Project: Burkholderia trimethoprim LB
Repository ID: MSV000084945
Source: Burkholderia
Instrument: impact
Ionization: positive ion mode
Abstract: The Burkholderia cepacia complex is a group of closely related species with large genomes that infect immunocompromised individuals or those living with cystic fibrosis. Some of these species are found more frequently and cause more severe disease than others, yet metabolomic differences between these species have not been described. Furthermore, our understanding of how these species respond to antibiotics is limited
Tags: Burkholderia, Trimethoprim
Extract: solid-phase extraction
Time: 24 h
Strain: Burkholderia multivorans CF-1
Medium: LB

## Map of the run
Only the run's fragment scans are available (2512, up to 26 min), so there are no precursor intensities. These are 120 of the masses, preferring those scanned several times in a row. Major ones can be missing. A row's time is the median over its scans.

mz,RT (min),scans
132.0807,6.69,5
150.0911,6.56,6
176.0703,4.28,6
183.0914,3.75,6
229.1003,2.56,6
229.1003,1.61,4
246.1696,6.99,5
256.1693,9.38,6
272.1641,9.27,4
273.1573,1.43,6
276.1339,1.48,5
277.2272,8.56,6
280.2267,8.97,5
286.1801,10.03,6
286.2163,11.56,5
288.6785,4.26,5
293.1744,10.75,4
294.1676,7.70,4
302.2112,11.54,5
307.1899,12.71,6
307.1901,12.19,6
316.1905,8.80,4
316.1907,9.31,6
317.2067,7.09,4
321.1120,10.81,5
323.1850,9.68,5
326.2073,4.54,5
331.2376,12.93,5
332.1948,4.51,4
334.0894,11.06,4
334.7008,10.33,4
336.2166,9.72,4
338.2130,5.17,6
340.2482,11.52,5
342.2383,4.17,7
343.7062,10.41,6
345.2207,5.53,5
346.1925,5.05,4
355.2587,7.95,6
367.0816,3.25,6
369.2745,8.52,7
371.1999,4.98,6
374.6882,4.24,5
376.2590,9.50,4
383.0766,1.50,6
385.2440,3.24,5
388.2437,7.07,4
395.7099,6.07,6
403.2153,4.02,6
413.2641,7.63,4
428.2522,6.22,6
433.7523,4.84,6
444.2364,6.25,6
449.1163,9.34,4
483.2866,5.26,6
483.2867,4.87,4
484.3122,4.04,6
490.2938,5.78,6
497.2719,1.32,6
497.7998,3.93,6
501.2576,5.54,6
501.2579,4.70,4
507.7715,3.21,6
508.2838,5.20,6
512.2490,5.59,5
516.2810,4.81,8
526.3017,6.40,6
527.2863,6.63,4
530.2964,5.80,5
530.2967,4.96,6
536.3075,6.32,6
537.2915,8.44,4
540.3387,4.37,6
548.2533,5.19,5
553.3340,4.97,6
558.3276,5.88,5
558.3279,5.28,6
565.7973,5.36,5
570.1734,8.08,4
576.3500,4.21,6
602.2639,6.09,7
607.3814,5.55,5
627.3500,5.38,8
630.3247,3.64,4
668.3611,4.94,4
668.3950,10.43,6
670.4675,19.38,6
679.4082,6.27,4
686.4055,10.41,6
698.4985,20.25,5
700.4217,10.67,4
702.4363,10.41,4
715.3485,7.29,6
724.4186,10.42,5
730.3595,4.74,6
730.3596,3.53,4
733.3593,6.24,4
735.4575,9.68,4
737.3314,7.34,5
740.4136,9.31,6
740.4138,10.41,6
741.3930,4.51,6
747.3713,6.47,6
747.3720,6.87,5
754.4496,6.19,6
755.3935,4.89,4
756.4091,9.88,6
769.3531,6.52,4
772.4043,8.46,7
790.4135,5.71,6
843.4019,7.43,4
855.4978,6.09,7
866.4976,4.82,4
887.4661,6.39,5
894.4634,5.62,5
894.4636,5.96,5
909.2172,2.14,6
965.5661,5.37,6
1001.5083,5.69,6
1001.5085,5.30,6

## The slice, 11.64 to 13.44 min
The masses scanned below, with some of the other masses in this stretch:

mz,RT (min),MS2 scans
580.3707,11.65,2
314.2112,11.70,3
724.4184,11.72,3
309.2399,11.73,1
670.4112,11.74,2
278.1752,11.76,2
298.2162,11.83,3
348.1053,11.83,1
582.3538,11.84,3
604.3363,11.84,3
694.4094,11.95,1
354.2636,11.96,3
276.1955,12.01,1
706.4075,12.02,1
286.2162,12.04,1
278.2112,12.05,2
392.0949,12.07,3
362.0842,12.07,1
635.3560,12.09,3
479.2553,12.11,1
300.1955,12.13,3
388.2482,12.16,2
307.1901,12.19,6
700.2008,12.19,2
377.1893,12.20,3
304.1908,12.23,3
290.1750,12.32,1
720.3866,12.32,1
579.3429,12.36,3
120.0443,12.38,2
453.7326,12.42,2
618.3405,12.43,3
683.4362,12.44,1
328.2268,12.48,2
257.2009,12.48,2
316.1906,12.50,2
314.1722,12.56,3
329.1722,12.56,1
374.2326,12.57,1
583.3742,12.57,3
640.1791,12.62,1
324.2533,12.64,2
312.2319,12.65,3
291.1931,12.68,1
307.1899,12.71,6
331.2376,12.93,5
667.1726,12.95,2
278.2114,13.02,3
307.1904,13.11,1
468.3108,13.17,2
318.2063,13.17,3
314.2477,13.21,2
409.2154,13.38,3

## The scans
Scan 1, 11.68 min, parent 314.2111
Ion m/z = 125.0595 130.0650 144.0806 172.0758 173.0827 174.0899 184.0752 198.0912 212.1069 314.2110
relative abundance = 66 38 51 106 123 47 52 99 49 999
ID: Small ions: 144.0806 C10H10N+, 130.0650 C9H8N+, 125.0595 C7H9O2+. Possible markers: 130.0650 (indole methylene).

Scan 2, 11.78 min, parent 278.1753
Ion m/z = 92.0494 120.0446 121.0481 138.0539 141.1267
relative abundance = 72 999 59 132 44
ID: Likely formula C16H23NO3 ([M+H]+, ion C16H24NO3+). Confidence 0.99. Likely class: Benzene and substituted derivatives.
Possible structures for C16H23NO3 [M+H]+ (probability):
2-(nonanoylamino)benzoic acid, CCCCCCCCC(=O)Nc1ccccc1C(=O)O (in silico) (0.13)
something else (0.87)
Peaks:
m/z 92.0494 C6H6N+
m/z 120.0446 C7H6NO+
m/z 141.1267 C9H17O+

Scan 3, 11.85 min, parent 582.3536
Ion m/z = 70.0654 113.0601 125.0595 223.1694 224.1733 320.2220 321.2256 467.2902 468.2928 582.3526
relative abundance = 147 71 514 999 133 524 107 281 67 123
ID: Likely formula C33H47N3O6 ([M+H]+, ion C33H48N3O6+). Confidence 0.71.
Peaks:
m/z 70.0654 C4H8N+
m/z 113.0601 C6H9O2+
m/z 125.0595 C7H9O2+
m/z 223.1694 C14H23O2+
m/z 320.2220 C19H30NO3+
m/z 467.2902 C28H39N2O4+
m/z 582.3526 precursor

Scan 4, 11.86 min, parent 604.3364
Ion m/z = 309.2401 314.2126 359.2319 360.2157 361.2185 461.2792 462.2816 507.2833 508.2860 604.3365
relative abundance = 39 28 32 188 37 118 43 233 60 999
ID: Comes out with scan 3, and together they fit one molecule, C33H47N3O6, as [M+H]+ there and [M+Na]+ here. That would make the ion C33H47N3NaO6+.
Peaks:
m/z 309.2401 C17H34NaO3+
m/z 359.2319 C21H31N2O3+
m/z 461.2792 C29H37N2O3+
m/z 604.3365 precursor

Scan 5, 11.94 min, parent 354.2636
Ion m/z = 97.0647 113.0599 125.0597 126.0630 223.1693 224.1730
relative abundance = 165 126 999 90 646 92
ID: The ion is C20H36NO4+. Confidence 0.91.
Peaks:
m/z 97.0647 C6H9O+
m/z 113.0599 C6H9O2+
m/z 125.0597 C7H9O2+
m/z 223.1693 C14H23O2+

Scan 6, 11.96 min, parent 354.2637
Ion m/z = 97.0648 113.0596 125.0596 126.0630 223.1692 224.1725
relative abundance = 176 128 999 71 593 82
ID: The ion is C20H36NO4+. Confidence 0.91.
Peaks:
m/z 97.0648 C6H9O+
m/z 113.0596 C6H9O2+
m/z 125.0596 C7H9O2+
m/z 223.1692 C14H23O2+

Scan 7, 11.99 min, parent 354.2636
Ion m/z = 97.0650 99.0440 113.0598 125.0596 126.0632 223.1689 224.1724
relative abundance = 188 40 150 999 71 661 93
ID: The ion is C20H36NO4+. Confidence 0.91.
Peaks:
m/z 97.0650 C6H9O+
m/z 99.0440 C5H7O2+
m/z 113.0598 C6H9O2+
m/z 125.0596 C7H9O2+
m/z 223.1689 C14H23O2+

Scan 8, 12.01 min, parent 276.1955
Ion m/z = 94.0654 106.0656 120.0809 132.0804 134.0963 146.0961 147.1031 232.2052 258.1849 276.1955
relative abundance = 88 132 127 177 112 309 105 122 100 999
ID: The ion is C17H26NO2+. Confidence 1.00.
Peaks:
m/z 94.0654 C6H8N+
m/z 106.0656 C7H8N+
m/z 120.0809 C8H10N+
m/z 132.0804 C9H10N+
m/z 134.0963 C9H12N+
m/z 146.0961 C10H12N+
m/z 232.2052 C16H26N+ loss of CO2
m/z 258.1849 C17H24NO+ loss of H2O
m/z 276.1955 precursor

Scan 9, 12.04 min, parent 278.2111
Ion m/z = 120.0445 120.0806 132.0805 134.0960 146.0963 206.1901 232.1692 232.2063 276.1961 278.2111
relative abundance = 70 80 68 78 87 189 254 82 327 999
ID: Likely formula C17H27NO2 ([M+H]+, ion C17H28NO2+). Confidence 0.92.
Possible structures for C17H27NO2 [M+H]+ (probability):
CCCCCCCCNc1ccc(C(=O)CCO)cc1 (in silico) (0.06)
4-decyl-1-methylpyridin-1-ium-3-carboxylate, CCCCCCCCCCc1cc[n+](C)cc1C(=O)[O-] (0.04)
something else (0.90)
Peaks:
m/z 120.0445 C7H6NO+
m/z 120.0806 C8H10N+
m/z 132.0805 C9H10N+
m/z 134.0960 C9H12N+
m/z 146.0963 C10H12N+
m/z 206.1901 C14H24N+ loss of C3H4O2
m/z 232.1692 C15H22NO+ loss of C2H6O
m/z 232.2063 C16H26N+ loss of CH2O2
m/z 278.2111 precursor

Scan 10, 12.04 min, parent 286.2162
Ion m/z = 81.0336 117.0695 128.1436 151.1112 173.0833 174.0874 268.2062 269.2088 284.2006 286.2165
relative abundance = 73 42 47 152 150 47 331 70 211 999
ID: Likely formula C19H27NO ([M+H]+, ion C19H28NO+). Confidence 0.95.
Possible structures for C19H27NO [M+H]+ (probability):
1-(4-methylquinolin-2-yl)nonan-1-ol, CCCCCCCCC(O)c1cc(C)c2ccccc2n1 (0.20)
something else (0.80)
Peaks:
m/z 81.0336 C5H5O+
m/z 117.0695 C9H9+
m/z 128.1436 C8H18N+
m/z 151.1112 C10H15O+
m/z 173.0833 C11H11NO+•
m/z 268.2062 C19H26N+ loss of H2O
m/z 286.2165 precursor

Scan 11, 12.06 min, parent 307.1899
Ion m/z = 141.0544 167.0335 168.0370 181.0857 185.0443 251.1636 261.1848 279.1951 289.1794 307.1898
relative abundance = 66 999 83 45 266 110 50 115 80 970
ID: The ion is C18H27O4+. Confidence 1.00.
Peaks:
m/z 141.0544 C7H9O3+
m/z 167.0335 C8H7O4+
m/z 181.0857 C10H13O3+
m/z 251.1636 C15H23O3+ loss of C3H4O
m/z 261.1848 C17H25O2+ loss of CH2O2
m/z 279.1951 C17H27O3+ loss of CO
m/z 289.1794 C18H25O3+ loss of H2O
m/z 307.1898 precursor

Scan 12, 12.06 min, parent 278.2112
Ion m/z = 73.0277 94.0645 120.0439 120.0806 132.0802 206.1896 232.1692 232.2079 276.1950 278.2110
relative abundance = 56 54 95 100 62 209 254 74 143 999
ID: Likely formula C17H27NO2 ([M+H]+, ion C17H28NO2+). Confidence 0.91.
Possible structures for C17H27NO2 [M+H]+ (probability):
CCCCCCCCNc1ccc(C(=O)CCO)cc1 (in silico) (0.06)
4-decyl-1-methylpyridin-1-ium-3-carboxylate, CCCCCCCCCCc1cc[n+](C)cc1C(=O)[O-] (0.04)
something else (0.90)
Peaks:
m/z 73.0277 C3H5O2+
m/z 94.0645 C6H8N+
m/z 120.0439 C7H6NO+
m/z 120.0806 C8H10N+
m/z 132.0802 C9H10N+
m/z 206.1896 C14H24N+ loss of C3H4O2
m/z 232.1692 C15H22NO+ loss of C2H6O
m/z 278.2110 precursor

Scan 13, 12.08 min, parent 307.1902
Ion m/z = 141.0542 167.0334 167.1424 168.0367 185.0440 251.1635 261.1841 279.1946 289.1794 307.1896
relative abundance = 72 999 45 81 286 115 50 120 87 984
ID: The ion is C18H27O4+. Confidence 1.00.
Peaks:
m/z 141.0542 C7H9O3+
m/z 167.0334 C8H7O4+
m/z 167.1424 C11H19O+
m/z 251.1635 C15H23O3+ loss of C3H4O
m/z 261.1841 C17H25O2+ loss of CH2O2
m/z 279.1946 C17H27O3+ loss of CO
m/z 289.1794 C18H25O3+ loss of H2O
m/z 307.1896 precursor

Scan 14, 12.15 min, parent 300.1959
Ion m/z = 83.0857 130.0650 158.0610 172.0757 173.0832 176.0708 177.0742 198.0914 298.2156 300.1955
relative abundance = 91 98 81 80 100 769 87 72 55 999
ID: Likely formula C19H25NO2 ([M+H]+, ion C19H26NO2+). Confidence 0.95. Likely class: Quinolines and derivatives.
Possible structures for C19H25NO2 [M+H]+ (probability):
1-hydroxy-3-methyl-2-[(E)-non-2-enyl]quinolin-4-one, CCCCCCC=CCc1c(C)c(=O)c2ccccc2n1O (0.48)
something else (0.52)
Peaks:
m/z 83.0857 C6H11+
m/z 130.0650 C9H8N+
m/z 158.0610 C10H8NO+
m/z 172.0757 C11H10NO+
m/z 173.0832 C11H11NO+•
m/z 176.0708 C10H10NO2+
m/z 198.0914 C13H12NO+
m/z 300.1955 precursor

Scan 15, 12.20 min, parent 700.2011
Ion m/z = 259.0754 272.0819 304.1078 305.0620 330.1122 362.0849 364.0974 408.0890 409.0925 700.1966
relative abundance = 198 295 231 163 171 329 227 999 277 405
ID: Not annotated.

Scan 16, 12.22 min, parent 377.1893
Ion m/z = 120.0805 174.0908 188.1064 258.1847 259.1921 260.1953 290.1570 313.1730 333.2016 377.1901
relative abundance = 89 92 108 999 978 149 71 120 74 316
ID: Ranked ion formulas (unconfirmed): C20H29N2O3S+ 0.40. Losses from the precursor: CH2O2 + H2O to 313.1730. Small ions: 120.0805 C8H10N+.

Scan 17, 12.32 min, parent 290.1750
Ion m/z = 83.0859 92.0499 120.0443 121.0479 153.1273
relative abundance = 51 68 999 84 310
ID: The ion is best explained as C17H24NO3+.
Peaks:
m/z 83.0859 C6H11+
m/z 92.0499 C6H6N+
m/z 120.0443 C7H6NO+
m/z 153.1273 C10H17O+

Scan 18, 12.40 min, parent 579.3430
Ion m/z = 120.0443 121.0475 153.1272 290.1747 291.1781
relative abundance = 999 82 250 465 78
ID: Tentative composition C34H47N2O6+. Confidence 0.65.
Peaks:
m/z 120.0443 C7H6NO+
m/z 153.1272 C10H17O+
m/z 290.1747 C17H24NO3+

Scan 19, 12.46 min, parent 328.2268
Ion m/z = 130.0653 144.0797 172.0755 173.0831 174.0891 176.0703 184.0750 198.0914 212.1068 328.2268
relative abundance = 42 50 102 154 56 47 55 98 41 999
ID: Ranked ion formulas (unconfirmed): C21H30NO2+ 0.85. If right, neutral C21H29NO2, [M+H]+. If C21H30NO2+: peaks explained: 212.1068 C14H14NO+, 198.0914 C13H12NO+, 184.0750 C12H10NO+, 176.0703 C10H10NO2+, 172.0755 C11H10NO+, 130.0653 C9H8N+.

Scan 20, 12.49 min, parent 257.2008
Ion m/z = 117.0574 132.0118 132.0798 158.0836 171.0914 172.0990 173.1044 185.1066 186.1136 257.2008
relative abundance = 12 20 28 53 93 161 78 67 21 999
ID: Likely formula C17H24N2 ([M+H]+, ion C17H25N2+). Confidence 0.72.
Peaks:
m/z 132.0798 C9H10N+
m/z 158.0836 C10H10N2+•
m/z 171.0914 C11H11N2+ loss of C6H14
m/z 172.0990 C11H12N2+•
m/z 185.1066 C12H13N2+ loss of C5H12
m/z 257.2008 precursor

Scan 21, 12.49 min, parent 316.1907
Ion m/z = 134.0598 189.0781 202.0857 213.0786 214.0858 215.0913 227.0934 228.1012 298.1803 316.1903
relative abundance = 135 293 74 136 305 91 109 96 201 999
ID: Likely formula C19H25NO3 ([M+H]+, ion C19H26NO3+). Confidence 0.95.
Peaks:
m/z 134.0598 C8H8NO+
m/z 189.0781 C11H11NO2+•
m/z 202.0857 C12H12NO2+
m/z 213.0786 C13H11NO2+•
m/z 214.0858 C13H12NO2+
m/z 227.0934 C14H13NO2+•
m/z 228.1012 C14H14NO2+ loss of C5H12O
m/z 298.1803 C19H24NO2+ loss of H2O
m/z 316.1903 precursor

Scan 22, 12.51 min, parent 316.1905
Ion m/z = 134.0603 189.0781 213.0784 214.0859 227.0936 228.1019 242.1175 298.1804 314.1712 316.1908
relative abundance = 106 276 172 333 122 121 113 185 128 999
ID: Likely formula C19H25NO3 ([M+H]+, ion C19H26NO3+). Confidence 0.95. Likely class: Quinolines and derivatives.
Peaks:
m/z 134.0603 C8H8NO+
m/z 189.0781 C11H11NO2+•
m/z 213.0784 C13H11NO2+•
m/z 214.0859 C13H12NO2+
m/z 227.0936 C14H13NO2+•
m/z 228.1019 C14H14NO2+ loss of C5H12O
m/z 242.1175 C15H16NO2+ loss of C4H10O
m/z 298.1804 C19H24NO2+ loss of H2O
m/z 316.1908 precursor

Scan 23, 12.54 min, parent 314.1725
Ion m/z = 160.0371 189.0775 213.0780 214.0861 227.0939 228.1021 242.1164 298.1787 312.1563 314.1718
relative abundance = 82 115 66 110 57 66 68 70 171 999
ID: Tentative composition C17H25NNaO3+. A better scan would help confirm this.

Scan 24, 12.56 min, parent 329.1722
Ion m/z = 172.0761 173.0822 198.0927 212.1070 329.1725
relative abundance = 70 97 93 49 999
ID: The ion is C18H26NaO4+. Another ion of the same compound would help confirm this.

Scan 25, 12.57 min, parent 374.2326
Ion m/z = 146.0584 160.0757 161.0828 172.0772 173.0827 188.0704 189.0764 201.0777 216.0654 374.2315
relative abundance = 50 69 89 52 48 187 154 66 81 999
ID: The ion is C22H32NO4+. Confidence 0.97.
Peaks:
m/z 160.0757 C10H10NO+
m/z 161.0828 C10H11NO+•
m/z 173.0827 C11H11NO+•
m/z 188.0704 C11H10NO2+
m/z 201.0777 C12H11NO2+•
m/z 216.0654 C12H10NO3+
m/z 374.2315 precursor

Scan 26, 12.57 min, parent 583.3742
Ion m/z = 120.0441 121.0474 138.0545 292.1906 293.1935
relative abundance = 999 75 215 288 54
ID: Tentative composition C34H51N2O6+. Confidence 0.83.
Peaks:
m/z 120.0441 C7H6NO+
m/z 138.0545 C7H8NO2+
m/z 292.1906 C17H26NO3+

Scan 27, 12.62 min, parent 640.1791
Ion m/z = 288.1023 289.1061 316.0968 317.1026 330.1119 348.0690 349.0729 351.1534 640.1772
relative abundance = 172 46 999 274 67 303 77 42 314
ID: Ranked ion formulas (unconfirmed): C35H30NO11+ 0.09.

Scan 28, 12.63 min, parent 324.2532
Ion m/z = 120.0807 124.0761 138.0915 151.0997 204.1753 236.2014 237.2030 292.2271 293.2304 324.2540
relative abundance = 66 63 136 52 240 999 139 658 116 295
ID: Tentative composition C19H34NO3+. Confidence 0.87.
Peaks:
m/z 120.0807 C8H10N+
m/z 124.0761 C7H10NO+
m/z 138.0915 C8H12NO+
m/z 204.1753 C14H22N+
m/z 236.2014 C15H26NO+ loss of C4H8O2
m/z 292.2271 C18H30NO2+ loss of CH4O
m/z 324.2540 precursor

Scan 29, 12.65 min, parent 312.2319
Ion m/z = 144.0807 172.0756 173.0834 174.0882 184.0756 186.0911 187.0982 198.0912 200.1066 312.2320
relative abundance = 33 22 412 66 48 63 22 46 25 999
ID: Tentatively CCCCCCCCC=CCc1[nH]c2ccccc2c(=O)c1C or a related isomer (C21H29NO, [M+H]+). Confidence 0.56. Likely class: Quinolines and derivatives.
Peaks:
m/z 144.0807 C10H10N+
m/z 172.0756 C11H10NO+
m/z 173.0834 C11H11NO+•
m/z 184.0756 C12H10NO+
m/z 186.0911 C12H12NO+
m/z 198.0912 C13H12NO+
m/z 200.1066 C13H14NO+
m/z 312.2320 precursor

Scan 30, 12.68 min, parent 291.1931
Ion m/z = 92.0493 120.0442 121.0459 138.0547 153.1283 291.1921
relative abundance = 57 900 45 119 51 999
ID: No annotation.

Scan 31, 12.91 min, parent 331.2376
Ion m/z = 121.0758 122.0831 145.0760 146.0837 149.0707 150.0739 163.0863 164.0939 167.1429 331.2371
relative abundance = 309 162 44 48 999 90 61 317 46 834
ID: Tentative composition C20H31N2O2+. Confidence 0.82.
Peaks:
m/z 121.0758 C7H9N2+
m/z 122.0831 C7H10N2+•
m/z 145.0760 C9H9N2+
m/z 149.0707 C8H9N2O+
m/z 163.0863 C9H11N2O+
m/z 164.0939 C9H12N2O+•
m/z 167.1429 C11H19O+
m/z 331.2371 precursor

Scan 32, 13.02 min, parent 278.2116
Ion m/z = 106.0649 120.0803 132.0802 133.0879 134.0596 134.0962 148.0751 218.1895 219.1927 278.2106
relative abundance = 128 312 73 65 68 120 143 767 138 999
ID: Likely formula C17H27NO2 ([M+H]+, ion C17H28NO2+). Confidence 0.86.
Peaks:
m/z 106.0649 C7H8N+
m/z 120.0803 C8H10N+
m/z 132.0802 C9H10N+
m/z 134.0596 C8H8NO+
m/z 134.0962 C9H12N+
m/z 148.0751 C9H10NO+
m/z 218.1895 C15H24N+ loss of C2H4O2
m/z 278.2106 precursor

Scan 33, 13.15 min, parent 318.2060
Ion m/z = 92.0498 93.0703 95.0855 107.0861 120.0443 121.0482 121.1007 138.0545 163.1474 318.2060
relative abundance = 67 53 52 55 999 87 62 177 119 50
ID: The ion is C19H28NO3+. Confidence 1.00. Likely class: Benzene and substituted derivatives.
Peaks:
m/z 92.0498 C6H6N+
m/z 93.0703 C7H9+
m/z 95.0855 C7H11+
m/z 107.0861 C8H11+
m/z 120.0443 C7H6NO+
m/z 121.1007 C9H13+
m/z 138.0545 C7H8NO2+
m/z 163.1474 C12H19+
m/z 318.2060 precursor

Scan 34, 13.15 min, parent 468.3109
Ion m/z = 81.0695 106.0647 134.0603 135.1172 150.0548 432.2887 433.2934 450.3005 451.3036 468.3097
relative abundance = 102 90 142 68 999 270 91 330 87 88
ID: The ion is C29H42NO4+. Confidence 0.99. Likely class: Prenol lipids.
Peaks:
m/z 81.0695 C6H9+
m/z 106.0647 C7H8N+
m/z 134.0603 C8H8NO+
m/z 135.1172 C10H15+
m/z 150.0548 C8H8NO2+
m/z 432.2887 C29H38NO2+ loss of 2 H2O
m/z 450.3005 C29H40NO3+ loss of H2O
m/z 468.3097 precursor

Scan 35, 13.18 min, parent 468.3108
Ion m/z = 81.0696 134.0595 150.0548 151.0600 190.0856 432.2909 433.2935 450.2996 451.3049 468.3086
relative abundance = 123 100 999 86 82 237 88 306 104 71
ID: Likely formula C29H41NO4 ([M+H]+, ion C29H42NO4+). Confidence 0.90. Likely class: Prenol lipids.
Possible structures for C29H41NO4 [M+H]+ (probability):
Xanthomonic acid, CC(=CCCC(C)=CCc1cc(C(=O)O)ccc1N)CCC=C(C)CCC=C(C)CCC(=O)O (0.48)
something else (0.52)
Peaks:
m/z 81.0696 C6H9+
m/z 134.0595 C8H8NO+
m/z 150.0548 C8H8NO2+
m/z 190.0856 C11H12NO2+
m/z 432.2909 C29H38NO2+ loss of 2 H2O
m/z 450.2996 C29H40NO3+ loss of H2O
m/z 468.3086 precursor

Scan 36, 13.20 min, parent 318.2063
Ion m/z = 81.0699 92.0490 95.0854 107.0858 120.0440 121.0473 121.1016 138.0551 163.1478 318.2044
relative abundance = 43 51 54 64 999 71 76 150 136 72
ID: The ion is C19H28NO3+. Confidence 1.00.
Peaks:
m/z 81.0699 C6H9+
m/z 92.0490 C6H6N+
m/z 95.0854 C7H11+
m/z 107.0858 C8H11+
m/z 120.0440 C7H6NO+
m/z 121.1016 C9H13+
m/z 138.0551 C7H8NO2+
m/z 163.1478 C12H19+
m/z 318.2044 precursor

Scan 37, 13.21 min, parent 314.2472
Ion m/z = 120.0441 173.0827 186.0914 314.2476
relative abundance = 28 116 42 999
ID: Tentatively 1-methyl-2-undecylquinolin-4-one, CCCCCCCCCCCc1cc(=O)c2ccccc2n1C or a related isomer (C21H31NO, [M+H]+). Confidence 0.51. Likely class: Quinolines and derivatives.
Possible structures for C21H31NO [M+H]+ (probability):
1-methyl-2-undecylquinolin-4-one, CCCCCCCCCCCc1cc(=O)c2ccccc2n1C (0.19)
3-methyl-2-undecyl-1H-quinolin-4-one, CCCCCCCCCCCc1[nH]c2ccccc2c(=O)c1C (0.04)
something else (0.77)
Peaks:
m/z 120.0441 C7H6NO+
m/z 173.0827 C11H11NO+•
m/z 186.0914 C12H12NO+
m/z 314.2476 precursor

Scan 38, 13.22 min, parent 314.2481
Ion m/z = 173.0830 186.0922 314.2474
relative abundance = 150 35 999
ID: Tentatively 3-methyl-2-undecyl-1H-quinolin-4-one, CCCCCCCCCCCc1[nH]c2ccccc2c(=O)c1C or a related isomer (C21H31NO, [M+H]+). Confidence 0.59.
Peaks:
m/z 173.0830 C11H11NO+•
m/z 186.0922 C12H12NO+
m/z 314.2474 precursor

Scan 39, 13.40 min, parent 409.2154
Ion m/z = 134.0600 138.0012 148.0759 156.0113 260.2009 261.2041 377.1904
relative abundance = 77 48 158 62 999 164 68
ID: Ranked ion formulas (unconfirmed): C21H33N2O4S+ 0.36.

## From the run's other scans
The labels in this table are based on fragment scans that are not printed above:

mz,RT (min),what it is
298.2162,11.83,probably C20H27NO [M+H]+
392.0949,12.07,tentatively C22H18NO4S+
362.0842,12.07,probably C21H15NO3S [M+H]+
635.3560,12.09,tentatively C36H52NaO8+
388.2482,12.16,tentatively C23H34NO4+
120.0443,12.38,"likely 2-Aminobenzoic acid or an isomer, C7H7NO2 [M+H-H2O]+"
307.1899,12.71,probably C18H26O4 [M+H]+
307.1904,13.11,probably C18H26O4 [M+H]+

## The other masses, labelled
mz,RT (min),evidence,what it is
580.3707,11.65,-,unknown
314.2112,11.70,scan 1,unknown
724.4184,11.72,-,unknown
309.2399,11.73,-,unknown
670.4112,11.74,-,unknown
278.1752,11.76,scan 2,probably C16H23NO3 [M+H]+
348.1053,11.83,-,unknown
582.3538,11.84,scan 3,probably C33H47N3O6 [M+H]+
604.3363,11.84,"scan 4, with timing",probably [M+Na]+ of the molecule that gives 582.3538 (C33H47N3O6)
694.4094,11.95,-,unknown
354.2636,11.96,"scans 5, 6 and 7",C20H36NO4+
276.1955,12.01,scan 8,C17H26NO2+
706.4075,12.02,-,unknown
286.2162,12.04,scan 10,probably C19H27NO [M+H]+
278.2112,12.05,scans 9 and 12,probably C17H27NO2 [M+H]+
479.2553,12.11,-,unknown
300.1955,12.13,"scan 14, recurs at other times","probably C19H25NO2 [M+H]+ (perhaps background, or a peak's tail)"
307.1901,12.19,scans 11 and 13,C18H27O4+
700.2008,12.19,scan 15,unknown
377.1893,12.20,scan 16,unknown
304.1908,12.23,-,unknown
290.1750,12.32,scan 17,C17H24NO3+
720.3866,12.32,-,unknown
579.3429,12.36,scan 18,tentatively C34H47N2O6+
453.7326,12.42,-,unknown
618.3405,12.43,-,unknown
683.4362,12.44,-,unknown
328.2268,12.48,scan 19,unknown
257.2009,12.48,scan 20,probably C17H24N2 [M+H]+
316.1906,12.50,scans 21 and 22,probably C19H25NO3 [M+H]+
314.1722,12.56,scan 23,tentatively C17H25NNaO3+
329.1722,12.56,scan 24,probably C18H26NaO4+
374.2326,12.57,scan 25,C22H32NO4+
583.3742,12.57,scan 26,tentatively C34H51N2O6+
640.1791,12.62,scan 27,unknown
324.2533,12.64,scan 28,tentatively C19H34NO3+
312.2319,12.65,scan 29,"tentatively CCCCCCCCC=CCc1[nH]c2ccccc2c(=O)c1C or an isomer, C21H29NO [M+H]+"
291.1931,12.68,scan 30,unknown
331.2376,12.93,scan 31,tentatively C20H31N2O2+
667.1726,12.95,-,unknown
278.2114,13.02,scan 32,probably C17H27NO2 [M+H]+
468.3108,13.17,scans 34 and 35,probably C29H41NO4 [M+H]+
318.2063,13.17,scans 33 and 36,C19H28NO3+
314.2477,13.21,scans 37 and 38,"tentatively 1-methyl-2-undecylquinolin-4-one or an isomer, C21H31NO [M+H]+"
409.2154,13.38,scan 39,unknown

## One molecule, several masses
- At 11.84 min, 2 masses probably come from one molecule, C33H47N3O6: 582.3538 [M+H]+ and 604.3363 [M+Na]+.